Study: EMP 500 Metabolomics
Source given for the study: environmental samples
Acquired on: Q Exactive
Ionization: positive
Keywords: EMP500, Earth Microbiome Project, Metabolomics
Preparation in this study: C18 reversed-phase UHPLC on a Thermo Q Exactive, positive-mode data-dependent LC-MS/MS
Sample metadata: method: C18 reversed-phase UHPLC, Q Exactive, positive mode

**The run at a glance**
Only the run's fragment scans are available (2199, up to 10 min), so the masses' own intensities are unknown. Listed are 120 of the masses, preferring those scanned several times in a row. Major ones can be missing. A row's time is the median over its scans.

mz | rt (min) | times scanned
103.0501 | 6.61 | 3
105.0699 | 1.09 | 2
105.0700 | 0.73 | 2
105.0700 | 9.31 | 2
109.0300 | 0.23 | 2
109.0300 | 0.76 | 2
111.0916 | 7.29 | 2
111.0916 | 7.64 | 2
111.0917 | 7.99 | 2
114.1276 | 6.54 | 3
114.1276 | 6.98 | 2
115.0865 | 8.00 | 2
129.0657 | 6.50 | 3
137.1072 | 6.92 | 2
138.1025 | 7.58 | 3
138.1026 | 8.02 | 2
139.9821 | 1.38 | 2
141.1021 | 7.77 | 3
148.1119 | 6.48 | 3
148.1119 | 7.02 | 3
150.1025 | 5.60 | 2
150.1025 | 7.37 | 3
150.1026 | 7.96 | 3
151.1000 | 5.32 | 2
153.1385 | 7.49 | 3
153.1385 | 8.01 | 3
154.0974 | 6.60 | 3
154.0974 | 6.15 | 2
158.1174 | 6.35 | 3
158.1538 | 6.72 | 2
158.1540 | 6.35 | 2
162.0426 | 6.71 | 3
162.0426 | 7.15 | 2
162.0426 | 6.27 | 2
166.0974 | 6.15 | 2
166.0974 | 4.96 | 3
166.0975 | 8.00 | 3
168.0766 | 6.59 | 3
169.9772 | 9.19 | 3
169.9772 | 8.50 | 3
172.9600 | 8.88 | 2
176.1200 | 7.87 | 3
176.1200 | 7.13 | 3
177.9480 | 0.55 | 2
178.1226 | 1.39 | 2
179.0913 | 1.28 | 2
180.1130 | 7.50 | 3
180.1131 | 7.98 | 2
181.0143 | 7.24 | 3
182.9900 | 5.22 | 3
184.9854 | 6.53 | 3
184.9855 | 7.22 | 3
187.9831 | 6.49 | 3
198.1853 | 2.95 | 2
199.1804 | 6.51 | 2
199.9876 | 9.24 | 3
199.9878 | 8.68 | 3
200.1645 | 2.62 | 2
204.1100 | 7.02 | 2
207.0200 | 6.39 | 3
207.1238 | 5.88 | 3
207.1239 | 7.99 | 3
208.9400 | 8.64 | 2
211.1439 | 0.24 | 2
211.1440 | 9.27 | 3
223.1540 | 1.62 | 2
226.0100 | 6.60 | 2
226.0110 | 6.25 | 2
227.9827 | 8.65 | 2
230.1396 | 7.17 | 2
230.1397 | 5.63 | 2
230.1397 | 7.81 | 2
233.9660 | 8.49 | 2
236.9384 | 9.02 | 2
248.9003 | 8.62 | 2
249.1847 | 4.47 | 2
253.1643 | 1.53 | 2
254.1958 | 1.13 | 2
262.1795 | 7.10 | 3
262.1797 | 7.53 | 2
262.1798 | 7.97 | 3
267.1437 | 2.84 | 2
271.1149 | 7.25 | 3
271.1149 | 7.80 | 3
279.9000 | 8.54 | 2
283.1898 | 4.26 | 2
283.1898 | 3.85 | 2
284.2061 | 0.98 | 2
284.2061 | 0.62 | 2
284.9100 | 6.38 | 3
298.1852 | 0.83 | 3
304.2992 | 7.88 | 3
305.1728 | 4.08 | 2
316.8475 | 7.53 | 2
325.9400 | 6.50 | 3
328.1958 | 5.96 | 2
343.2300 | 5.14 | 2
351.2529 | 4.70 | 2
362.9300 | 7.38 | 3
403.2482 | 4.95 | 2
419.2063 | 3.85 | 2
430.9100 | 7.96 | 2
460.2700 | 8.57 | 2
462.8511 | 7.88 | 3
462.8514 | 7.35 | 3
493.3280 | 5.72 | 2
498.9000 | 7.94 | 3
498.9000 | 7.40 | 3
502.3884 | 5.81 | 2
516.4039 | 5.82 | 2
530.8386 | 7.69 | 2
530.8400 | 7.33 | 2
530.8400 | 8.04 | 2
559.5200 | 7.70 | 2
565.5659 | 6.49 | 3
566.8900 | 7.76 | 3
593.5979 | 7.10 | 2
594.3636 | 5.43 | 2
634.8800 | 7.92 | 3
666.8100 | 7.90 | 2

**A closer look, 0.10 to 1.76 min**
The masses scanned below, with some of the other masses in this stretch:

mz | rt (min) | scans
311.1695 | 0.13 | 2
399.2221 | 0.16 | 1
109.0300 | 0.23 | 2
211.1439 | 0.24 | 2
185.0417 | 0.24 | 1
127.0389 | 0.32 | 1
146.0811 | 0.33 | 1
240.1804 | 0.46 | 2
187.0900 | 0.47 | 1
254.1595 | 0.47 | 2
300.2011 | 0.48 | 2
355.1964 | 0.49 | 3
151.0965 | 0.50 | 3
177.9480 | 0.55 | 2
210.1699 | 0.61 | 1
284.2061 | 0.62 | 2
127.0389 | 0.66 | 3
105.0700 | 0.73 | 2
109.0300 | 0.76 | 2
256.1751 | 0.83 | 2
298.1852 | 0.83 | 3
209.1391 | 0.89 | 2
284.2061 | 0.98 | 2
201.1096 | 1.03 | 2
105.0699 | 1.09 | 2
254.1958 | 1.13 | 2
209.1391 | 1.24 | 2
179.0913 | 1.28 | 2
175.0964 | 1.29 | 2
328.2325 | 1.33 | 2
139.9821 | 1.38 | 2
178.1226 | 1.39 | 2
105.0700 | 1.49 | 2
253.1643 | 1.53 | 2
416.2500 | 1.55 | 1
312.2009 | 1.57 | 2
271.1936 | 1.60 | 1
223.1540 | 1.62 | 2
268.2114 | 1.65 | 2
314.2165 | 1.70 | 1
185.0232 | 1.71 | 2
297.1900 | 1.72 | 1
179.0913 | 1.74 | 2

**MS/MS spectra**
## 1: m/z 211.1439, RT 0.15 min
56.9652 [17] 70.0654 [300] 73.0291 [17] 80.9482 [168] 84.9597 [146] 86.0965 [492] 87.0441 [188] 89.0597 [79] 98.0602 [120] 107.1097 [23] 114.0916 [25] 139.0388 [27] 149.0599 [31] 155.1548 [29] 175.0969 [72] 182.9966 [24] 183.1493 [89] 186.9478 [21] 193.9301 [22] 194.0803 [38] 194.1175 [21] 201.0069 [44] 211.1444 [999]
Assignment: [M+H]+ of C11H18N2O2. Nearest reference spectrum Cyclo(proline-leucine), C(C)(C)CC1N=C(O)C2CCCN2C1=O; the fit is partial, so an isomer is as likely. Compound class: Organic acids and derivatives > Carboxylic acids and derivatives.
Assigned peaks:
70.0654 = C4H8N+
86.0965 = C5H12N+
98.0602 = C5H8NO+
114.0916 = C6H12NO+ (loss of C5H7NO)
155.1548 = C9H19N2+ (loss of C2O2)
183.1493 = C10H19N2O+ (loss of CO)
194.1175 = C11H16NO2+ (loss of NH3)
211.1444 = C11H19N2O2+ (precursor)

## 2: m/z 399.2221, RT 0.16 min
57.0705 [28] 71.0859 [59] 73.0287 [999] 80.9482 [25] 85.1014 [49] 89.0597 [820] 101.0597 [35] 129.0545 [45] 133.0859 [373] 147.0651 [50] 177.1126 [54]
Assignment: C17H35O10+; most likely C17H34O10 as [M+H]+. No structure assigned. Confidence 0.93.
Assigned peaks:
71.0859 = C5H11+
73.0287 = C3H5O2+
85.1014 = C6H13+
89.0597 = C4H9O2+
129.0545 = C6H9O3+
133.0859 = C6H13O3+
147.0651 = C6H11O4+
177.1126 = C8H17O4+
Structure candidates for C17H34O10 [M+H]+, most likely first:
O=COCCOCCOCCOCCOCCOCCOCCOCCO (in silico), p=0.17
O=C(O)CCOCCOCCOCCOCCOCCOCCOCCO, p=0.15
none of these, p=0.68

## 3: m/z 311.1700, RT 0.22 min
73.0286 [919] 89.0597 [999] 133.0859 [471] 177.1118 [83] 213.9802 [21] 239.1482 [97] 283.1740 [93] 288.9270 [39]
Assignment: C13H27O8+; most likely C13H26O8 as [M+H]+. No structure assigned. Confidence 0.98. Class: Carboxylic acids and derivatives.
Assigned peaks:
73.0286 = C3H5O2+
89.0597 = C4H9O2+
133.0859 = C6H13O3+
177.1118 = C8H17O4+
239.1482 = C10H23O6+ (loss of C3H4O2)
283.1740 = C12H27O7+ (loss of CO)
Structure candidates for C13H26O8 [M+H]+, most likely first:
O=COCCOCCOCCOCCOCCOCCO, p=0.58
O=C(O)CCOCCOCCOCCOCCOCCO, p=0.03
none of these, p=0.39

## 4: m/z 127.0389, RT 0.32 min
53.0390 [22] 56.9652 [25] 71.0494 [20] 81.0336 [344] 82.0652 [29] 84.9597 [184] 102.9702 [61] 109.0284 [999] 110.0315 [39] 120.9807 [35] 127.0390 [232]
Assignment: Ion formula C6H7O3+; adduct and structure open. Confidence 1.00.
Assigned peaks:
81.0336 = C5H5O+ (loss of CH2O2)
109.0284 = C6H5O2+ (loss of H2O)
127.0390 = C6H7O3+ (precursor)

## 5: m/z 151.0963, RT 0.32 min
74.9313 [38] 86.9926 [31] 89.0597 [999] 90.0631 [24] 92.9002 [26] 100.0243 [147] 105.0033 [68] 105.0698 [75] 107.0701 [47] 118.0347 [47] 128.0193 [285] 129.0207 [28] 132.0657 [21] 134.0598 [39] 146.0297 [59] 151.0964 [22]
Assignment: C6H15O4+; most likely C6H14O4 as [M+H]+. No structure assigned. Confidence 0.95.
Assigned peaks:
89.0597 = C4H9O2+ (loss of C2H6O2)
107.0701 = C4H11O3+ (loss of C2H4O)
151.0964 = C6H15O4+ (precursor)
Structure candidates for C6H14O4 [M+H]+, most likely first:
Triethylene glycol, OCCOCCOCCO, p=0.55
none of these, p=0.45

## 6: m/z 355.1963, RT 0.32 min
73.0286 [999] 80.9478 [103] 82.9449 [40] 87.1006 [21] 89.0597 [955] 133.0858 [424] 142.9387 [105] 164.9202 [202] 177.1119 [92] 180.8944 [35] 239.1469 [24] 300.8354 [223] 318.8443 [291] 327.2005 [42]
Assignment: C15H31O9+; most likely C15H30O9 as [M+H]+. No structure assigned. Confidence 0.94. Class: Carboxylic acids and derivatives.
Assigned peaks:
73.0286 = C3H5O2+
89.0597 = C4H9O2+
133.0858 = C6H13O3+
177.1119 = C8H17O4+
327.2005 = C14H31O8+ (loss of CO)
Structure candidates for C15H30O9 [M+H]+, most likely first:
O=COCCOCCOCCOCCOCCOCCOCCO (in silico), p=0.22
none of these, p=0.78

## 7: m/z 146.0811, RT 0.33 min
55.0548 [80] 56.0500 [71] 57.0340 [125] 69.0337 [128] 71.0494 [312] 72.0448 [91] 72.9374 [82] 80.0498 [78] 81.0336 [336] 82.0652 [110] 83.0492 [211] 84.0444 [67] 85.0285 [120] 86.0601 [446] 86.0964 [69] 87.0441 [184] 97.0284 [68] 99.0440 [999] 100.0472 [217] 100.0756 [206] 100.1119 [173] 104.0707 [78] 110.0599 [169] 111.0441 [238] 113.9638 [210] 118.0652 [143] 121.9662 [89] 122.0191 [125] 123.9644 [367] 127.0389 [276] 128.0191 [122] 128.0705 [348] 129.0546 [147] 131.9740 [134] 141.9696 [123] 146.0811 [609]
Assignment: Ion formula C6H12NO3+; adduct and structure open. Confidence 0.98.
Assigned peaks:
55.0548 = C4H7+ (loss of C2H5NO3)
56.0500 = C3H6N+ (loss of C3H6O3)
57.0340 = C3H5O+ (loss of C3H7NO2)
69.0337 = C4H5O+ (loss of C2H7NO2)
71.0494 = C4H7O+ (loss of C2H5NO2)
72.0448 = C3H6NO+ (loss of C3H6O2)
80.0498 = C5H6N+
81.0336 = C5H5O+
82.0652 = C5H8N+ (loss of CH2O2 + H2O)
83.0492 = C5H7O+ (loss of CH5NO2)
84.0444 = C4H6NO+ (loss of C2H6O2)
85.0285 = C4H5O2+ (loss of C2H7NO)
86.0601 = C4H8NO+ (loss of C2H4O2)
87.0441 = C4H7O2+ (loss of C2H5NO)
97.0284 = C5H5O2+
99.0440 = C5H7O2+ (loss of CH5NO)
100.0756 = C5H10NO+ (loss of CH2O2)
104.0707 = C4H10NO2+ (loss of C2H2O)
110.0599 = C6H8NO+ (loss of 2 H2O)
111.0441 = C6H7O2+ (loss of H2O + NH3)
128.0705 = C6H10NO2+ (loss of H2O)
129.0546 = C6H9O3+ (loss of NH3)
146.0811 = C6H12NO3+ (precursor)

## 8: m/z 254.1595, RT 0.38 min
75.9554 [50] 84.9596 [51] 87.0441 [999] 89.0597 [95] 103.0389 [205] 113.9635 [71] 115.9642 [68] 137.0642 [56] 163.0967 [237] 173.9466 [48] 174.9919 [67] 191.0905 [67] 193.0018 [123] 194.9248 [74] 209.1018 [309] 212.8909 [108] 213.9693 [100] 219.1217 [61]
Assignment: C10H24NO6+; most likely C10H20O6 as [M+NH4]+. No structure assigned. Confidence 0.93.
Assigned peaks:
87.0441 = C4H7O2+
89.0597 = C4H9O2+
103.0389 = C4H7O3+
163.0967 = C7H15O4+ (loss of C3H9NO2)
191.0905 = C8H15O5+
209.1018 = C8H17O6+ (loss of C2H7N)
219.1217 = C10H19O5+ (loss of H2O + NH3)

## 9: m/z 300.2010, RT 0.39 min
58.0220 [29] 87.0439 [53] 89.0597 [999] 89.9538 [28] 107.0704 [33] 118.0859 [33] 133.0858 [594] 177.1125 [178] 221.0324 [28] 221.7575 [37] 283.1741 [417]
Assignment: C12H26O7, seen as [M+NH4]+; assigned to Hexaethylene glycol, OCCOCCOCCOCCOCCOCCO. Confidence 0.94. Class: Organooxygen compounds.
Assigned peaks:
87.0439 = C4H7O2+
89.0597 = C4H9O2+
133.0858 = C6H13O3+
283.1741 = C12H27O7+ (loss of NH3)
Structure candidates for C12H26O7 [M+NH4]+, most likely first:
Hexaethylene glycol, OCCOCCOCCOCCOCCOCCO, p=0.94
none of these, p=0.06

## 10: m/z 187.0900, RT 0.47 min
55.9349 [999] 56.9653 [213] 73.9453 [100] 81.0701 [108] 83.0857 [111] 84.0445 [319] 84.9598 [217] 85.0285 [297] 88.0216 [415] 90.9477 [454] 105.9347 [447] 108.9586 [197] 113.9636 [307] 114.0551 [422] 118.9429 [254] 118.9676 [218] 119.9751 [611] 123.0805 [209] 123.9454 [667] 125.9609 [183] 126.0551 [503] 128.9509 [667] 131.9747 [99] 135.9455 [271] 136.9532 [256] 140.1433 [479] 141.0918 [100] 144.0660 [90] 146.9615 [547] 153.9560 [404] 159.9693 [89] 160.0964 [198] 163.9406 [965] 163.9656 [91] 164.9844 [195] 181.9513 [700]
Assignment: Fragments with one fitting formula: 84.0445 C4H6NO+, 83.0857 C6H11+, 81.0701 C6H9+. Often a marker: 84.0445 (glutamate or glutamine fragment); isomers are possible.

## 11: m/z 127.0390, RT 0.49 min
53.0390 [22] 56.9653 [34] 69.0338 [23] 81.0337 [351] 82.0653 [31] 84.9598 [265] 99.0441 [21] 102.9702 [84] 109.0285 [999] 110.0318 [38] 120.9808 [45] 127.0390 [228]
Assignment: Ion formula C6H7O3+; adduct and structure open. Confidence 1.00.
Assigned peaks:
81.0337 = C5H5O+ (loss of CH2O2)
109.0285 = C6H5O2+ (loss of H2O)
127.0390 = C6H7O3+ (precursor)

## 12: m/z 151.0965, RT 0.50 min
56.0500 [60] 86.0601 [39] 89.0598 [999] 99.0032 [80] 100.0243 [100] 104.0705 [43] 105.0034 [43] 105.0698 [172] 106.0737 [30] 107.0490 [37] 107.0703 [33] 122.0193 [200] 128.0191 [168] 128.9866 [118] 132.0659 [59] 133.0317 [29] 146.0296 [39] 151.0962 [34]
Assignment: C6H15O4+; most likely C6H14O4 as [M+H]+. No structure assigned. Confidence 0.95.
Assigned peaks:
89.0598 = C4H9O2+ (loss of C2H6O2)
151.0962 = C6H15O4+ (precursor)
Structure candidates for C6H14O4 [M+H]+, most likely first:
Triethylene glycol, OCCOCCOCCO, p=0.55
none of these, p=0.45

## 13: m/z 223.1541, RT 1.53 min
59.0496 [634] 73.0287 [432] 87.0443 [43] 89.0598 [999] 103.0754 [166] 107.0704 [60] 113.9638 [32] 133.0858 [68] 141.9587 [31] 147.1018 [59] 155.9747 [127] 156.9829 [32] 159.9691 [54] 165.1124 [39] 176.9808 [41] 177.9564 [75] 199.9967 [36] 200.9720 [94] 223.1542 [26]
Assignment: C10H23O5+; most likely C10H22O5 as [M+H]+. No structure assigned. Confidence 0.99. Class: Organooxygen compounds.
Assigned peaks:
59.0496 = C3H7O+
73.0287 = C3H5O2+
87.0443 = C4H7O2+
89.0598 = C4H9O2+
103.0754 = C5H11O2+
107.0704 = C4H11O3+
133.0858 = C6H13O3+ (loss of C4H10O2)
147.1018 = C7H15O3+ (loss of C3H8O2)
223.1542 = C10H23O5+ (precursor)

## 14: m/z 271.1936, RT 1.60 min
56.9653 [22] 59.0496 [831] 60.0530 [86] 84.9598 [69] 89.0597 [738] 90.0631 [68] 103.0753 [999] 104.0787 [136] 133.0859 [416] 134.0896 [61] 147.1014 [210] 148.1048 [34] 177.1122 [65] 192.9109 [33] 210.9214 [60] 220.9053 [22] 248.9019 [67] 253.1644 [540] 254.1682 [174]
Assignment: Fragments with one fitting formula: 59.0496 C3H7O+.

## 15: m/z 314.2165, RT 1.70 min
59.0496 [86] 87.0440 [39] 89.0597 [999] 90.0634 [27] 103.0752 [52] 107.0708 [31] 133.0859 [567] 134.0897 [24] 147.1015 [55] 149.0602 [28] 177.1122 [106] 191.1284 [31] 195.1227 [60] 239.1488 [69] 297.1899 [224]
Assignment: C13H32NO7+; most likely C13H28O7 as [M+NH4]+. No structure assigned. Confidence 1.00. Class: Organooxygen compounds.
Assigned peaks:
59.0496 = C3H7O+
89.0597 = C4H9O2+
103.0752 = C5H11O2+
133.0859 = C6H13O3+
147.1015 = C7H15O3+
195.1227 = C8H19O5+
239.1488 = C10H23O6+ (loss of C3H9NO)
297.1899 = C13H29O7+ (loss of NH3)

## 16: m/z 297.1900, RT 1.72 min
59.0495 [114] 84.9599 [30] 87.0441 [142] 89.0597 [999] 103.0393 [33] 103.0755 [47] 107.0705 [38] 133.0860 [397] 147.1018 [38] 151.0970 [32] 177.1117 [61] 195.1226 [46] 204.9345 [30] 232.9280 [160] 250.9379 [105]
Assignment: Elutes with scan 15, and the two masses fit one molecule, C13H28O7, as [M+NH4]+ there and [M+H]+ here. So this ion is probably C13H29O7+.
Assigned peaks:
59.0495 = C3H7O+
87.0441 = C4H7O2+
89.0597 = C4H9O2+
103.0755 = C5H11O2+
107.0705 = C4H11O3+
133.0860 = C6H13O3+
147.1018 = C7H15O3+
151.0970 = C6H15O4+
177.1117 = C8H17O4+
195.1226 = C8H19O5+

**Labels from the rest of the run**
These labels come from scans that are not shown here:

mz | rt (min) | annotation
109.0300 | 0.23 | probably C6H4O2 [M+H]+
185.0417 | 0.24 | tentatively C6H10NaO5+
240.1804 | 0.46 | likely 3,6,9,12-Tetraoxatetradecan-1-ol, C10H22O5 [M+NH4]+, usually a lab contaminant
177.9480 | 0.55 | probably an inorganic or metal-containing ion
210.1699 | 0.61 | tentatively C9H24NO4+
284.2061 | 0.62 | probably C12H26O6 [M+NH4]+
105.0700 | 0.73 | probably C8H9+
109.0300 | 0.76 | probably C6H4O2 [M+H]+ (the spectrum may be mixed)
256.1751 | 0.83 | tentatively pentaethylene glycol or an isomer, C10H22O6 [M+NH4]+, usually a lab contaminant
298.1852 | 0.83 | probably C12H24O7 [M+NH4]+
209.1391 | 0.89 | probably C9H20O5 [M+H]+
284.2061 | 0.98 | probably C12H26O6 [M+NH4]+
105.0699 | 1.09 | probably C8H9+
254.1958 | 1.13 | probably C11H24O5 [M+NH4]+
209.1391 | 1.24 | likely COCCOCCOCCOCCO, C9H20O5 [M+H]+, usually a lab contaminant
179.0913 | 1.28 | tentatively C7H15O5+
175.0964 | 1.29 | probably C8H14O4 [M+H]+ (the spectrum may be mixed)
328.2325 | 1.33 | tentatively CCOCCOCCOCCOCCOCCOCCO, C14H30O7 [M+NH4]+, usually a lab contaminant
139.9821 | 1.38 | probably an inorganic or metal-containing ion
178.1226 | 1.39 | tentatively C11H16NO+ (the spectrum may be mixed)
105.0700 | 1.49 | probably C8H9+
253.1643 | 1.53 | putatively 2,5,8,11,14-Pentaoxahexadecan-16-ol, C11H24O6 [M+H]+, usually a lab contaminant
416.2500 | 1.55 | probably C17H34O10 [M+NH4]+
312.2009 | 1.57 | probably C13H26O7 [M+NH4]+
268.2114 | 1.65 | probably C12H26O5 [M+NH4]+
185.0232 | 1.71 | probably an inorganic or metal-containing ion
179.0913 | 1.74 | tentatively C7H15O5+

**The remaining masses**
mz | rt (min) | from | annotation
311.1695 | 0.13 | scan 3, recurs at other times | probably C13H26O8 [M+H]+ (perhaps background, or a peak's tail)
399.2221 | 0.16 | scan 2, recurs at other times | probably C17H34O10 [M+H]+ (perhaps background, or a peak's tail)
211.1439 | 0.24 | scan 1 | tentatively Cyclo(proline-leucine) or an isomer, C11H18N2O2 [M+H]+
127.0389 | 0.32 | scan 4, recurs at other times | C6H7O3+ (perhaps background, or a peak's tail)
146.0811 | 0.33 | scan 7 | C6H12NO3+
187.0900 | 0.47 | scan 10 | unassigned
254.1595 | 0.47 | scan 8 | probably C10H20O6 [M+NH4]+
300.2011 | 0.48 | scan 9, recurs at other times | Hexaethylene glycol, C12H26O7 [M+NH4]+, usually a lab contaminant (perhaps background, or a peak's tail)
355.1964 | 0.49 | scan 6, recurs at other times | probably C15H30O9 [M+H]+ (perhaps background, or a peak's tail)
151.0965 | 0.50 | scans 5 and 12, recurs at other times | probably C6H14O4 [M+H]+ (perhaps background, or a peak's tail)
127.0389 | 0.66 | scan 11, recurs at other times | C6H7O3+ (perhaps background, or a peak's tail)
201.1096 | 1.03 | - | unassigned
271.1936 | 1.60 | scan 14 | unassigned
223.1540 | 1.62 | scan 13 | probably C10H22O5 [M+H]+
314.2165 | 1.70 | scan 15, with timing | probably [M+NH4]+ of the molecule that gives 297.1900 (C13H28O7)
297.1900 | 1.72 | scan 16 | probably C13H28O7 [M+H]+

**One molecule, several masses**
- At 1.72 min, 2 masses probably come from one molecule, C13H28O7: 297.1900 [M+H]+ and 314.2165 [M+NH4]+.